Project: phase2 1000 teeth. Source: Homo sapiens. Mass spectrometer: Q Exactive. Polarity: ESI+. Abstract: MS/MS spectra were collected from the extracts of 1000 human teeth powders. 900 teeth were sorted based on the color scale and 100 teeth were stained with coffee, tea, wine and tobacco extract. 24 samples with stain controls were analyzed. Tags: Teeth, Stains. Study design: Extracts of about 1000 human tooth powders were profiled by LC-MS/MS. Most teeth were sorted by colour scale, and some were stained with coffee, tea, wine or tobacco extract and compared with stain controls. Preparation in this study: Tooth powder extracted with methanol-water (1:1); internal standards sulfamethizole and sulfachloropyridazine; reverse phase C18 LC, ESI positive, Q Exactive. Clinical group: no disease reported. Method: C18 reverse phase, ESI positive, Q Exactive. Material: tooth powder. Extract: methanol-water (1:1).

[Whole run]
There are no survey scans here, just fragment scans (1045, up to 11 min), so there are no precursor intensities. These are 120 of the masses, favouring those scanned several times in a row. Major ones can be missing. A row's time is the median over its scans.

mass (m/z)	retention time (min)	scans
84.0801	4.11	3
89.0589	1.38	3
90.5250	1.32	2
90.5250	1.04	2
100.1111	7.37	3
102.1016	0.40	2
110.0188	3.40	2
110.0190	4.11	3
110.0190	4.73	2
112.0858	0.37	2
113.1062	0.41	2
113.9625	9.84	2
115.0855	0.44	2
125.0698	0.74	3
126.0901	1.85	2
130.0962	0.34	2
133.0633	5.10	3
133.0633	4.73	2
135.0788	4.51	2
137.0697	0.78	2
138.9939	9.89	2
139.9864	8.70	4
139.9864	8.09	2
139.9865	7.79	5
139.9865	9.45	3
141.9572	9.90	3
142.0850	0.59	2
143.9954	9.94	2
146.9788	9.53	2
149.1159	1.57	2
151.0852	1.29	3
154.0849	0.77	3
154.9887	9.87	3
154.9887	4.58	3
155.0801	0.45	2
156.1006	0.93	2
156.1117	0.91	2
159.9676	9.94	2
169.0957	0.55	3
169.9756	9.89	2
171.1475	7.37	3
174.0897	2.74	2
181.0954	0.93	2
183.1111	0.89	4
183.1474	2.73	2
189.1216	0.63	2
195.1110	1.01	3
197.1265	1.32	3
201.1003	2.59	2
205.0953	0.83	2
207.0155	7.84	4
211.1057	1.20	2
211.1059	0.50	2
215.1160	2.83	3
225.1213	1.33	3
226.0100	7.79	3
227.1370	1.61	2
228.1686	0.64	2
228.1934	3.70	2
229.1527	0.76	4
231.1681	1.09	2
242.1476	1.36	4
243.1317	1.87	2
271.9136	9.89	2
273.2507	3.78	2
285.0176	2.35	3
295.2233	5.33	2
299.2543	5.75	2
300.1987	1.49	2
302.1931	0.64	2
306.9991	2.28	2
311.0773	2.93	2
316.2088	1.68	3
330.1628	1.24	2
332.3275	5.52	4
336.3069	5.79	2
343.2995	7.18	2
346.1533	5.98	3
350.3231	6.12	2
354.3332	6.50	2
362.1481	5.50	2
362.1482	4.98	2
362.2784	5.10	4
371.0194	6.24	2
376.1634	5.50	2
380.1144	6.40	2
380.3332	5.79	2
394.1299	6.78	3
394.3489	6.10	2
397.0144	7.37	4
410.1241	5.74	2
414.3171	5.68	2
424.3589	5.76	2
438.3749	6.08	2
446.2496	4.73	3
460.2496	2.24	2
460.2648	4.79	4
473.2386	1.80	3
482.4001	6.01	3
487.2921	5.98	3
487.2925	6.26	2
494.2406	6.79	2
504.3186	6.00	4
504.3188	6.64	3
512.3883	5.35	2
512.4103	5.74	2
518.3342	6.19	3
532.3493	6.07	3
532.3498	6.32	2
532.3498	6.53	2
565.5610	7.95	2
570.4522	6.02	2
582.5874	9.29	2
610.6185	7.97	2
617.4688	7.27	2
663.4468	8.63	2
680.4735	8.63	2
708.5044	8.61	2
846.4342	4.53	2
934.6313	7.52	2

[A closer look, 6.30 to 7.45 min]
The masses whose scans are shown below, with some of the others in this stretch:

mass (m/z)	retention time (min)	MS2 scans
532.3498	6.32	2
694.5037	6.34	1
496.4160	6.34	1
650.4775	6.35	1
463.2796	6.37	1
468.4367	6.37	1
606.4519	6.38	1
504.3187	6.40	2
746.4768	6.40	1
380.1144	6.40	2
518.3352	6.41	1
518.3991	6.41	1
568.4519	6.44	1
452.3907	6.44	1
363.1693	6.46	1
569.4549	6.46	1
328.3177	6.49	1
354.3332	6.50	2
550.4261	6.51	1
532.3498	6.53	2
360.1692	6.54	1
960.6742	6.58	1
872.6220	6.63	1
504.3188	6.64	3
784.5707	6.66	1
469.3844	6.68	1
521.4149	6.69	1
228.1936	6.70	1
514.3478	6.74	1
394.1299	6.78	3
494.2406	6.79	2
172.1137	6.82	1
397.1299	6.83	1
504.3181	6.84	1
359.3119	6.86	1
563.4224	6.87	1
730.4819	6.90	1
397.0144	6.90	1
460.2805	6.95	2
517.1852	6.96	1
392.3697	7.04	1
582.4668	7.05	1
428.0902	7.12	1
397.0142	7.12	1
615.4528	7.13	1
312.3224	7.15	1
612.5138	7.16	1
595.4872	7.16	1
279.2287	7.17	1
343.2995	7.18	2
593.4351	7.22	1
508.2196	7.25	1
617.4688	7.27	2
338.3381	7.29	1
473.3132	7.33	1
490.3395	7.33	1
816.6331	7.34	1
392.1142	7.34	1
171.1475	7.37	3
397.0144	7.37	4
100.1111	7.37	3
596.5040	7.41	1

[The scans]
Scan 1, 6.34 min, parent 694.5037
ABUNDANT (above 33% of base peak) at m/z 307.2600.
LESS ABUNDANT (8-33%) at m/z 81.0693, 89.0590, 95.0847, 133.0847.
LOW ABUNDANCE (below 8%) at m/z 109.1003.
C36H72NO11+; most likely C36H68O11 as [M+NH4]+. No structure assigned. Estimated probability 0.93. Likely class: Fatty Acyls.
Candidates for C36H68O11 [M+NH4]+, with the chance of each:
- CCCCCC=CCC=CCCCCCCCC(=O)OCCOCCOCCOCCOCCOCCOCCOCCOCCO (in silico): 0.22
- not listed: 0.78
Fragment ions:
- m/z 81.0693 C6H9+
- m/z 89.0590 C4H9O2+
- m/z 95.0847 C7H11+
- m/z 109.1003 C8H13+
- m/z 133.0847 C6H13O3+
- m/z 307.2600 C20H35O2+

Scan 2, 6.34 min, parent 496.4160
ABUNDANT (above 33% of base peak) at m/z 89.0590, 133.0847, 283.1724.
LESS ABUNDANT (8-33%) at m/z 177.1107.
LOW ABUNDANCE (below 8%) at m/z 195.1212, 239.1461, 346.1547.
C26H58NO7+; most likely C26H54O7 as [M+NH4]+. No structure assigned. Estimated probability 0.92. Likely class: Organooxygen compounds.
Fragment ions:
- m/z 195.1212 C8H19O5+
- m/z 239.1461 C10H23O6+
- m/z 283.1724 C12H27O7+

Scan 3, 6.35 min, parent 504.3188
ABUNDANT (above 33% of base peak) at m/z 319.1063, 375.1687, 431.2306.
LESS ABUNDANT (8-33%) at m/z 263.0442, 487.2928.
Tentatively CC(C)(C)c1cc2c(c(C(C)(C)C)c1)OP(=O)(O)Oc1c(cc(C(C)(C)C)cc1C(C)(C)C)C2 (C29H43O4P, [M+NH4]+). Estimated probability 0.63.
Candidates for C29H43O4P [M+NH4]+, with the chance of each:
- CC(C)(C)c1cc2c(c(C(C)(C)C)c1)OP(=O)(O)Oc1c(cc(C(C)(C)C)cc1C(C)(C)C)C2: 0.63
- not listed: 0.37
Fragment ions:
- m/z 263.0442 C13H12O4P+
- m/z 319.1063 C17H20O4P+
- m/z 375.1687 C21H28O4P+
- m/z 431.2306 C25H36O4P+ loss of C4H11N
- m/z 487.2928 C29H44O4P+ loss of NH3

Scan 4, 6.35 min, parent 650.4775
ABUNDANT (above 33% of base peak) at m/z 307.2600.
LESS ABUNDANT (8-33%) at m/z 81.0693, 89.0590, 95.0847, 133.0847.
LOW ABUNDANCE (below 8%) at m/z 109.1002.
C34H68NO10+; most likely C34H64O10 as [M+NH4]+. No structure assigned. Estimated probability 0.94.
Candidates for C34H64O10 [M+NH4]+, with the chance of each:
- CCCCCC=CCC=CCCCCCCCC(=O)OCCOCCOCCOCCOCCOCCOCCOCCO (in silico): 0.19
- not listed: 0.81
Fragment ions:
- m/z 81.0693 C6H9+
- m/z 95.0847 C7H11+
- m/z 109.1002 C8H13+
- m/z 307.2600 C20H35O2+

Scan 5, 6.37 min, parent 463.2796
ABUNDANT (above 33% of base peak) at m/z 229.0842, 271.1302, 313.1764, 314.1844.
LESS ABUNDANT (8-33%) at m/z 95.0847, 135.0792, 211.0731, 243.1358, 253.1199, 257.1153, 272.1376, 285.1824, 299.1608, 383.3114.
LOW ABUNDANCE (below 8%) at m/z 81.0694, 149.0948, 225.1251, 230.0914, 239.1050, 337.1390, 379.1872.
C30H39O4+; most likely C30H38O4 as [M+H]+. No structure assigned. Estimated probability 0.92.
Fragment ions:
- m/z 81.0694 C6H9+
- m/z 95.0847 C7H11+
- m/z 135.0792 C9H11O+
- m/z 149.0948 C10H13O+
- m/z 211.0731 C14H11O2+
- m/z 225.1251 C16H17O+
- m/z 229.0842 C14H13O3+
- m/z 239.1050 C16H15O2+
- m/z 243.1358 C16H19O2+
- m/z 253.1199 C17H17O2+
- m/z 257.1153 C16H17O3+
- m/z 271.1302 C17H19O3+
- m/z 272.1376 C17H20O3+•
- m/z 285.1824 C19H25O2+
- m/z 299.1608 C19H23O3+
- m/z 313.1764 C20H25O3+
- m/z 314.1844 C20H26O3+•
- m/z 337.1390 C21H21O4+
- m/z 379.1872 C24H27O4+ loss of C6H12

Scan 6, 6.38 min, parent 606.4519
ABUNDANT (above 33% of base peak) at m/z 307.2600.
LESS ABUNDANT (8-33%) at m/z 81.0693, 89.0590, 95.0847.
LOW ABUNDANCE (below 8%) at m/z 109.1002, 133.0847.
C32H64NO9+; most likely C32H60O9 as [M+NH4]+. No structure assigned. Estimated probability 0.90. Likely class: Fatty Acyls.
Candidates for C32H60O9 [M+NH4]+, with the chance of each:
- CCCCCC=CCC=CCCCCCCCC(=O)OCCOCCOCCOCCOCCOCCOCCO (in silico): 0.18
- not listed: 0.82
Fragment ions:
- m/z 81.0693 C6H9+
- m/z 95.0847 C7H11+
- m/z 109.1002 C8H13+
- m/z 307.2600 C20H35O2+

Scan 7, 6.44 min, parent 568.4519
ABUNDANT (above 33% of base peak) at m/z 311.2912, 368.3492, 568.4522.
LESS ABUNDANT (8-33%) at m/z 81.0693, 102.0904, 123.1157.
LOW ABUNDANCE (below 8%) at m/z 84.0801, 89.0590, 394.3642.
Composition C33H62NO6+; not identified further. Estimated probability 0.99. Likely class: Fatty Acyls.
Fragment ions:
- m/z 81.0693 C6H9+
- m/z 84.0801 C5H10N+
- m/z 102.0904 C5H12NO+
- m/z 123.1157 C9H15+
- m/z 311.2912 C20H39O2+
- m/z 368.3492 C23H46NO2+
- m/z 394.3642 C25H48NO2+
- m/z 568.4522 C33H62NO6+ (precursor)

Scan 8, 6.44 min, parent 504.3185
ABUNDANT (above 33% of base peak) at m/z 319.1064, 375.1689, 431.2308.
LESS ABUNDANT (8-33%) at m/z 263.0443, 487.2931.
Tentatively CC(C)(C)c1cc2c(c(C(C)(C)C)c1)OP(=O)(O)Oc1c(cc(C(C)(C)C)cc1C(C)(C)C)C2 (C29H43O4P, [M+NH4]+). Estimated probability 0.63.
Candidates for C29H43O4P [M+NH4]+, with the chance of each:
- CC(C)(C)c1cc2c(c(C(C)(C)C)c1)OP(=O)(O)Oc1c(cc(C(C)(C)C)cc1C(C)(C)C)C2: 0.63
- not listed: 0.37
Fragment ions:
- m/z 263.0443 C13H12O4P+
- m/z 319.1064 C17H20O4P+
- m/z 375.1689 C21H28O4P+
- m/z 431.2308 C25H36O4P+ loss of C4H11N
- m/z 487.2931 C29H44O4P+ loss of NH3

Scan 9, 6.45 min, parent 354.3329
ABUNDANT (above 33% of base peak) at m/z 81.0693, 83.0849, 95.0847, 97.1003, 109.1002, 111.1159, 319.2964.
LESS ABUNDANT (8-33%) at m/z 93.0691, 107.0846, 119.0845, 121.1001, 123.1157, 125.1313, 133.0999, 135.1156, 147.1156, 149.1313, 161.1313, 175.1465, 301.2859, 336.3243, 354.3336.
Composition C22H44NO2+; not identified further. Estimated probability 0.96.
Fragment ions:
- m/z 81.0693 C6H9+
- m/z 83.0849 C6H11+
- m/z 93.0691 C7H9+
- m/z 95.0847 C7H11+
- m/z 97.1003 C7H13+
- m/z 107.0846 C8H11+
- m/z 109.1002 C8H13+
- m/z 111.1159 C8H15+
- m/z 119.0845 C9H11+
- m/z 121.1001 C9H13+
- m/z 123.1157 C9H15+
- m/z 125.1313 C9H17+
- m/z 133.0999 C10H13+
- m/z 135.1156 C10H15+
- m/z 147.1156 C11H15+
- m/z 149.1313 C11H17+
- m/z 161.1313 C12H17+
- m/z 175.1465 C13H19+
- m/z 301.2859 C22H37+ loss of 2 H2O + NH3
- m/z 319.2964 C22H39O+ loss of H2O + NH3
- m/z 336.3243 C22H42NO+ loss of H2O
- m/z 354.3336 C22H44NO2+ (precursor)

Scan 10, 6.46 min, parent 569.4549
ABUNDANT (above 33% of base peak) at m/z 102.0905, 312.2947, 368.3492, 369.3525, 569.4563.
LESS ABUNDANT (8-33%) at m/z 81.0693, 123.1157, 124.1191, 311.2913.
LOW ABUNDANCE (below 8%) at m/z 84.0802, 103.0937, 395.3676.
C33H62NO6+; most likely C33H61NO6 as [M+H]+. No structure assigned. Estimated probability 0.87. Likely class: Fatty Acyls. What was isolated is the M+1 isotope of that ion.

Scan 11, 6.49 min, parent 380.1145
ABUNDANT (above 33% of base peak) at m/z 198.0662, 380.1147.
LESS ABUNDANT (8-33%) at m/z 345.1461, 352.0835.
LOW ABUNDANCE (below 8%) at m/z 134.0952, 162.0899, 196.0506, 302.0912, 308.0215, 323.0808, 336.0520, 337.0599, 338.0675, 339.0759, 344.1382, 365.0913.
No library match. Formula candidates: C20H24Cl2NO2+ 0.69. If right, neutral C20H23Cl2NO2, [M+H]+. Under C20H24Cl2NO2+: fragment formulas: 352.0835 C18H20Cl2NO2+, 344.1382 C20H23ClNO2+, 338.0675 C17H18Cl2NO2+, 336.0520 C17H16Cl2NO2+, 308.0215 C15H12Cl2NO2+, 302.0912 C17H17ClNO2+, 198.0662 C10H13ClNO+, 196.0506 C10H11ClNO+, 162.0899 C10H12NO+, 134.0952 C9H12N+. Losses from the precursor: C2H4 to 352.0835.

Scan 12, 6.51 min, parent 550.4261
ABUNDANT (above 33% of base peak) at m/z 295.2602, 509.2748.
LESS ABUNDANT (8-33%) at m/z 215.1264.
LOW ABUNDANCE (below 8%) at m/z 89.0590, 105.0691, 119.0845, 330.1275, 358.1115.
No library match. No formula scored well. Fragments with one fitting formula: 119.0845 C9H11+, 105.0691 C8H9+, 89.0590 C4H9O2+.

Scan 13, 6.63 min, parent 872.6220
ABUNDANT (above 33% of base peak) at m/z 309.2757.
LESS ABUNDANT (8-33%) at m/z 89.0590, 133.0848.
C44H90NO15+; most likely C44H86O15 as [M+NH4]+. No structure assigned. Estimated probability 0.93.
Candidates for C44H86O15 [M+NH4]+, with the chance of each:
- CCCCCCCCC=CCCCCCCCC(=O)OCCOCCOCCOCCOCCOCCOCCOCCOCCOCCOCCOCCOCCO (in silico): 0.20
- not listed: 0.80
Fragment ions:
- m/z 89.0590 C4H9O2+
- m/z 133.0848 C6H13O3+
- m/z 309.2757 C20H37O2+

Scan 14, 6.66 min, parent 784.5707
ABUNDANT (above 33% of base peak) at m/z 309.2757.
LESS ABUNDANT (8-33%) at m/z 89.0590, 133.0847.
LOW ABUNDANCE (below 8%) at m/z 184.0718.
C40H82NO13+; most likely C40H78O13 as [M+NH4]+. No structure assigned. Estimated probability 0.98.
Candidates for C40H78O13 [M+NH4]+, with the chance of each:
- CCCCCCCCC=CCCCCCCCC(=O)OCCOCCOCCOCCOCCOCCOCCOCCOCCOCCOCCO (in silico): 0.20
- not listed: 0.80
Fragment ions:
- m/z 89.0590 C4H9O2+
- m/z 133.0847 C6H13O3+
- m/z 309.2757 C20H37O2+

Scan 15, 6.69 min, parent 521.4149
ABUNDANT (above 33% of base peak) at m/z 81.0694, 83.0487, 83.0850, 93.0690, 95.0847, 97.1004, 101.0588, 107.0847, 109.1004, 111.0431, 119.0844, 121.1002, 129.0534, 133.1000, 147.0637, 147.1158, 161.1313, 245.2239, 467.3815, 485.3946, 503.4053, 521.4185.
Ion formula probably C32H57O5+. Estimated probability 0.72.
Fragment ions:
- m/z 81.0694 C6H9+
- m/z 83.0487 C5H7O+
- m/z 83.0850 C6H11+
- m/z 93.0690 C7H9+
- m/z 95.0847 C7H11+
- m/z 97.1004 C7H13+
- m/z 101.0588 C5H9O2+
- m/z 107.0847 C8H11+
- m/z 109.1004 C8H13+
- m/z 111.0431 C6H7O2+
- m/z 119.0844 C9H11+
- m/z 121.1002 C9H13+
- m/z 129.0534 C6H9O3+
- m/z 133.1000 C10H13+
- m/z 147.0637 C6H11O4+
- m/z 147.1158 C11H15+
- m/z 161.1313 C12H17+
- m/z 245.2239 C18H29+
- m/z 485.3946 C32H53O3+ loss of 2 H2O
- m/z 503.4053 C32H55O4+ loss of H2O
- m/z 521.4185 C32H57O5+ (precursor)

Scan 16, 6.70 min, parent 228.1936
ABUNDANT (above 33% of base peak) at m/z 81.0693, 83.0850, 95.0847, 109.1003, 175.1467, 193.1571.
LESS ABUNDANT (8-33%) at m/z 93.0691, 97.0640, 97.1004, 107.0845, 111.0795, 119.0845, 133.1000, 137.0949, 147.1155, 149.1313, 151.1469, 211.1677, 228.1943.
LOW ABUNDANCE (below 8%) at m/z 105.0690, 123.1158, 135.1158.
Composition C13H26NO2+; not identified further. Estimated probability 1.00. Likely class: Fatty Acyls.
Fragment ions:
- m/z 81.0693 C6H9+
- m/z 83.0850 C6H11+
- m/z 93.0691 C7H9+
- m/z 95.0847 C7H11+
- m/z 97.0640 C6H9O+
- m/z 97.1004 C7H13+
- m/z 105.0690 C8H9+
- m/z 107.0845 C8H11+
- m/z 109.1003 C8H13+
- m/z 111.0795 C7H11O+
- m/z 119.0845 C9H11+
- m/z 123.1158 C9H15+
- m/z 133.1000 C10H13+
- m/z 135.1158 C10H15+
- m/z 147.1155 C11H15+
- m/z 149.1313 C11H17+
- m/z 151.1469 C11H19+ loss of C2H7NO2
- m/z 175.1467 C13H19+ loss of 2 H2O + NH3
- m/z 193.1571 C13H21O+ loss of H2O + NH3
- m/z 211.1677 C13H23O2+ loss of NH3
- m/z 228.1943 C13H26NO2+ (precursor)

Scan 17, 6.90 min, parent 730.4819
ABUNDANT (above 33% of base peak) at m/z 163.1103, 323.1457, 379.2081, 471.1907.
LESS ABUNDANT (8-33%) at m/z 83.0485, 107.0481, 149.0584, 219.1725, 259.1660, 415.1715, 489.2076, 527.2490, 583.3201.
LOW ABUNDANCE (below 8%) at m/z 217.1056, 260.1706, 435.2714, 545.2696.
C42H68NO9+; most likely C42H64O9 as [M+NH4]+. No structure assigned. Estimated probability 0.90. Likely class: Benzene and substituted derivatives.
Candidates for C42H64O9 [M+NH4]+, with the chance of each:
- CCC(=O)OCC(CO)(COC(=O)CCc1cc(C(C)(C)C)c(O)c(C(C)(C)C)c1)COC(=O)CCc1cc(C(C)(C)C)c(O)c(C(C)(C)C)c1 (in silico): 0.12
- CC(C)(C)c1cc(CCC(=O)OCC(CO)(COCC2CO2)COC(=O)CCc2cc(C(C)(C)C)c(O)c(C(C)(C)C)c2)cc(C(C)(C)C)c1O (in silico): 0.08
- not listed: 0.80
Fragment ions:
- m/z 83.0485 C5H7O+
- m/z 107.0481 C7H7O+
- m/z 149.0584 C9H9O2+
- m/z 163.1103 C11H15O+
- m/z 217.1056 C10H17O5+
- m/z 219.1725 C15H23O+
- m/z 259.1660 C17H23O2+
- m/z 323.1457 C17H23O6+
- m/z 379.2081 C21H31O6+
- m/z 415.1715 C23H27O7+
- m/z 435.2714 C25H39O6+
- m/z 489.2076 C26H33O9+
- m/z 545.2696 C30H41O9+

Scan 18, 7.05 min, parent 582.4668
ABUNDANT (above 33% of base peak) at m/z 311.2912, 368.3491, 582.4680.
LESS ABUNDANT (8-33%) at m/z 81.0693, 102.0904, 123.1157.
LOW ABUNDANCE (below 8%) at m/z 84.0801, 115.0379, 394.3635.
Composition C34H64NO6+; not identified further. Estimated probability 0.93.
Fragment ions:
- m/z 81.0693 C6H9+
- m/z 84.0801 C5H10N+
- m/z 102.0904 C5H12NO+
- m/z 115.0379 C5H7O3+
- m/z 123.1157 C9H15+
- m/z 311.2912 C20H39O2+
- m/z 368.3491 C23H46NO2+
- m/z 394.3635 C25H48NO2+
- m/z 582.4680 C34H64NO6+ (precursor)

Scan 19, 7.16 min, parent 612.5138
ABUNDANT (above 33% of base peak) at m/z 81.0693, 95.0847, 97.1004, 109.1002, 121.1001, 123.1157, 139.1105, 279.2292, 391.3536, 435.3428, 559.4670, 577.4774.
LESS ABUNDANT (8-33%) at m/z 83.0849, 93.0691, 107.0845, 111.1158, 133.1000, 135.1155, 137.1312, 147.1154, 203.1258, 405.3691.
C36H70NO6+; most likely C36H66O6 as [M+NH4]+. No structure assigned. Estimated probability 0.92.
Fragment ions:
- m/z 81.0693 C6H9+
- m/z 83.0849 C6H11+
- m/z 93.0691 C7H9+
- m/z 95.0847 C7H11+
- m/z 97.1004 C7H13+
- m/z 107.0845 C8H11+
- m/z 109.1002 C8H13+
- m/z 111.1158 C8H15+
- m/z 121.1001 C9H13+
- m/z 123.1157 C9H15+
- m/z 133.1000 C10H13+
- m/z 135.1155 C10H15+
- m/z 137.1312 C10H17+
- m/z 139.1105 C9H15O+
- m/z 147.1154 C11H15+
- m/z 203.1258 C10H19O4+
- m/z 279.2292 C18H31O2+
- m/z 391.3536 C26H47O2+
- m/z 405.3691 C27H49O2+
- m/z 559.4670 C36H63O4+ loss of 2 H2O + NH3
- m/z 577.4774 C36H65O5+ loss of H2O + NH3

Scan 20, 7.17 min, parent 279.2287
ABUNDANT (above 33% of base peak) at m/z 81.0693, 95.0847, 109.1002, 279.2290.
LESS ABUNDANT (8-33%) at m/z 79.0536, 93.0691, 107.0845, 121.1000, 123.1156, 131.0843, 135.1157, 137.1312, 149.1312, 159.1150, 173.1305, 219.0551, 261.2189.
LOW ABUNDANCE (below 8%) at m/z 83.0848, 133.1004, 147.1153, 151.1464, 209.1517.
Composition C18H31O2+; not identified further. Estimated probability 1.00.
Fragment ions:
- m/z 79.0536 C6H7+
- m/z 81.0693 C6H9+
- m/z 83.0848 C6H11+
- m/z 93.0691 C7H9+
- m/z 95.0847 C7H11+
- m/z 107.0845 C8H11+
- m/z 109.1002 C8H13+
- m/z 121.1000 C9H13+
- m/z 123.1156 C9H15+
- m/z 131.0843 C10H11+
- m/z 133.1004 C10H13+
- m/z 135.1157 C10H15+
- m/z 137.1312 C10H17+
- m/z 147.1153 C11H15+
- m/z 149.1312 C11H17+
- m/z 151.1464 C11H19+
- m/z 209.1517 C13H21O2+ loss of C5H10
- m/z 261.2189 C18H29O+ loss of H2O
- m/z 279.2290 C18H31O2+ (precursor)

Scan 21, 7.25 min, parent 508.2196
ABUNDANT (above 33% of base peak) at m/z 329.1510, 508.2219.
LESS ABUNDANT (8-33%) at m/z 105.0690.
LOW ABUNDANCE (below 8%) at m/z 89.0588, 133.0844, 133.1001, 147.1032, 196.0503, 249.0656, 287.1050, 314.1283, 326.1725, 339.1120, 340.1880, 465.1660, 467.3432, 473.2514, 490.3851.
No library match. No formula scored well. Fragments with one fitting formula: 105.0690 C8H9+, 89.0588 C4H9O2+.

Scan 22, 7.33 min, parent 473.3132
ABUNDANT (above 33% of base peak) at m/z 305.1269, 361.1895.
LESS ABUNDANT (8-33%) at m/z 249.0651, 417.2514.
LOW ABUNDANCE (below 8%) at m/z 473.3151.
C29H46O3P+; most likely C29H45O3P as [M+H]+. No structure assigned. Estimated probability 0.93. Likely class: Benzene and substituted derivatives.
Candidates for C29H45O3P [M+H]+, with the chance of each:
- CC(C)(C)c1ccc(OP(C)(=O)Oc2ccc(C(C)(C)C)cc2C(C)(C)C)c(C(C)(C)C)c1: 0.25
- bis(2,4-ditert-butylphenyl) methyl phosphite, COP(Oc1ccc(C(C)(C)C)cc1C(C)(C)C)Oc1ccc(C(C)(C)C)cc1C(C)(C)C: 0.14
- Cc1cc(C(C)(C)C)c(OP(O)Oc2ccc(C(C)(C)C)cc2C(C)(C)C)c(C(C)(C)C)c1: 0.11
- not listed: 0.50
Fragment ions:
- m/z 249.0651 C13H14O3P+
- m/z 305.1269 C17H22O3P+
- m/z 361.1895 C21H30O3P+
- m/z 417.2514 C25H38O3P+ loss of C4H8
- m/z 473.3151 C29H46O3P+ (precursor)

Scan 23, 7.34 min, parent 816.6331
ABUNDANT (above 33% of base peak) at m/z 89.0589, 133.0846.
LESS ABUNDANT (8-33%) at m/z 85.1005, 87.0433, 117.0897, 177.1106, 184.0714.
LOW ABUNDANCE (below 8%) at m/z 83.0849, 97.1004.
C42H90NO13+; most likely C42H86O13 as [M+NH4]+. No structure assigned. Estimated probability 0.96. Likely class: Organooxygen compounds.
Fragment ions:
- m/z 83.0849 C6H11+
- m/z 85.1005 C6H13+
- m/z 87.0433 C4H7O2+
- m/z 89.0589 C4H9O2+
- m/z 97.1004 C7H13+
- m/z 117.0897 C6H13O2+
- m/z 133.0846 C6H13O3+
- m/z 177.1106 C8H17O4+

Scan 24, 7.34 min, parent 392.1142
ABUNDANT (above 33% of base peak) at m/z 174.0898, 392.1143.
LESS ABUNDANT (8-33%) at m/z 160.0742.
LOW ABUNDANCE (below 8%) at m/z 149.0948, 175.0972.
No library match. Formula candidates: C15H22NO11+ 0.59. Under C15H22NO11+: peaks explained: 174.0898 C11H12NO+, 160.0742 C10H10NO+, 149.0948 C10H13O+.

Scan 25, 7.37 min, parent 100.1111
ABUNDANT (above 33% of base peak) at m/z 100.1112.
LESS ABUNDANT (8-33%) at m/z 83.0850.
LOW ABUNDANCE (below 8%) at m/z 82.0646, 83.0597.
Composition C6H14N+; not identified further. Estimated probability 1.00.
Fragment ions:
- m/z 83.0850 C6H11+ loss of NH3
- m/z 100.1112 C6H14N+ (precursor)

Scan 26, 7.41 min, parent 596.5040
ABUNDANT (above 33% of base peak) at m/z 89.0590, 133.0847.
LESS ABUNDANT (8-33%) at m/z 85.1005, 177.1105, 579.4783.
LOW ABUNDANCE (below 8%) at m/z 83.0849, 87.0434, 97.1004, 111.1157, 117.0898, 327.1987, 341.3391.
C32H70NO8+; most likely C32H66O8 as [M+NH4]+. No structure assigned. Estimated probability 0.97. Likely class: Organooxygen compounds.
Candidates for C32H66O8 [M+NH4]+, with the chance of each:
- CCCCCCCCCCCCCCCCCCOCCOCCOCCOCCOCCOCCOCCO: 0.51
- not listed: 0.49
Fragment ions:
- m/z 83.0849 C6H11+
- m/z 85.1005 C6H13+
- m/z 87.0434 C4H7O2+
- m/z 97.1004 C7H13+
- m/z 111.1157 C8H15+
- m/z 117.0898 C6H13O2+
- m/z 327.1987 C14H31O8+
- m/z 579.4783 C32H67O8+ loss of NH3

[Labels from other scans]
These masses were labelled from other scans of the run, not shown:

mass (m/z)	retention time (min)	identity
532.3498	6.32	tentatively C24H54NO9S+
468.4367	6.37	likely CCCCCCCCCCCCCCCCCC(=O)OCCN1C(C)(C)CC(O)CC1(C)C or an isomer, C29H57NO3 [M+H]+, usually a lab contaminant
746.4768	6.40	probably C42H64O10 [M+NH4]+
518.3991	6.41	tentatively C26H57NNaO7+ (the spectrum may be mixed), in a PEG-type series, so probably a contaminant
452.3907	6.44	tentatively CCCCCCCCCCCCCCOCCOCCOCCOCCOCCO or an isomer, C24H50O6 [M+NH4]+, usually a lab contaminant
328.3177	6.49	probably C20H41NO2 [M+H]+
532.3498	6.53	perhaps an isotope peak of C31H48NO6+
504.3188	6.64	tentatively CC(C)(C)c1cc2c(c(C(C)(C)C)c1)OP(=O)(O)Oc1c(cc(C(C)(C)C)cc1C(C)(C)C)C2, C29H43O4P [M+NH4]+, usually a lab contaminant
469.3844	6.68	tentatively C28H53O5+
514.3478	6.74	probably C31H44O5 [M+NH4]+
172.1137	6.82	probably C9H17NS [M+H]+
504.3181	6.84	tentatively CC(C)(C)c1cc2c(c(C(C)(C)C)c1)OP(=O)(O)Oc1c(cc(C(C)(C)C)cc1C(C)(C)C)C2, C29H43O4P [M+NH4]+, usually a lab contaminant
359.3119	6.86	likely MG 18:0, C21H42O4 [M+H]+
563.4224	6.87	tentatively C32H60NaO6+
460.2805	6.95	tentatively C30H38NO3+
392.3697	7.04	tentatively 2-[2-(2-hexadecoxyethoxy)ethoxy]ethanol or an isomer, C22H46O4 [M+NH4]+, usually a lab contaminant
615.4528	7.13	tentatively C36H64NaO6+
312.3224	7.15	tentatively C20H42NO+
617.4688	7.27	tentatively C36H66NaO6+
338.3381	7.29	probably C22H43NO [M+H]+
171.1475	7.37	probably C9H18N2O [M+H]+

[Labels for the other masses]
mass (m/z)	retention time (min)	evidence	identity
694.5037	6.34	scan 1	probably C36H68O11 [M+NH4]+, in a PEG-type series, so probably a contaminant
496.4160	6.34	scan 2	probably C26H54O7 [M+NH4]+
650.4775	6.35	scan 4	probably C34H64O10 [M+NH4]+, in a PEG-type series, so probably a contaminant
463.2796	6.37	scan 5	probably C30H38O4 [M+H]+
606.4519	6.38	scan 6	probably C32H60O9 [M+NH4]+, in a PEG-type series, so probably a contaminant
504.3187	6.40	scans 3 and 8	tentatively CC(C)(C)c1cc2c(c(C(C)(C)C)c1)OP(=O)(O)Oc1c(cc(C(C)(C)C)cc1C(C)(C)C)C2, C29H43O4P [M+NH4]+, usually a lab contaminant
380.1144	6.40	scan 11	unlabelled
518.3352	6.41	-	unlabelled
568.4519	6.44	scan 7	C33H62NO6+
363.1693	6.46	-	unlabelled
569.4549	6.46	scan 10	perhaps an isotope peak of C33H62NO6+
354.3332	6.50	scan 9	C22H44NO2+
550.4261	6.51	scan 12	unlabelled
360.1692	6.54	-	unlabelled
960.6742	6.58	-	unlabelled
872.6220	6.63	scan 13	probably C44H86O15 [M+NH4]+
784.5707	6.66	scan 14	probably C40H78O13 [M+NH4]+
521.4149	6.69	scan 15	tentatively C32H57O5+
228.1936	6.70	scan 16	C13H26NO2+
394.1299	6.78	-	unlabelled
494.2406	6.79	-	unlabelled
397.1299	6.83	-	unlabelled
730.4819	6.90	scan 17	probably C42H64O9 [M+NH4]+
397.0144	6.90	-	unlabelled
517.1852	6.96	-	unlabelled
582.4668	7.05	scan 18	C34H64NO6+
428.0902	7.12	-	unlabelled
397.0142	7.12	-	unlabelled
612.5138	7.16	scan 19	probably C36H66O6 [M+NH4]+
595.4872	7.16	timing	probably [M+H]+ of the molecule that gives 612.5138 (C36H66O6)
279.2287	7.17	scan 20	C18H31O2+
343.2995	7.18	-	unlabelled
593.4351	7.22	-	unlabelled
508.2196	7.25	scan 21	unlabelled
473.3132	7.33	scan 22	probably C29H45O3P [M+H]+
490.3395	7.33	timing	probably [M+NH4]+ of the molecule that gives 473.3132 (C29H45O3P)
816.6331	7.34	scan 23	probably C42H86O13 [M+NH4]+
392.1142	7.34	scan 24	unlabelled
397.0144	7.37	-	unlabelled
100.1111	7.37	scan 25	C6H14N+
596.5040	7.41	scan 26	probably C32H66O8 [M+NH4]+, in a PEG-type series, so probably a contaminant

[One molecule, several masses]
- At 7.16 min, 2 masses probably come from one molecule, C36H66O6: 612.5138 [M+NH4]+ and 595.4872 [M+H]+.
- At 7.33 min, 2 masses probably come from one molecule, C29H45O3P: 473.3132 [M+H]+ and 490.3395 [M+NH4]+.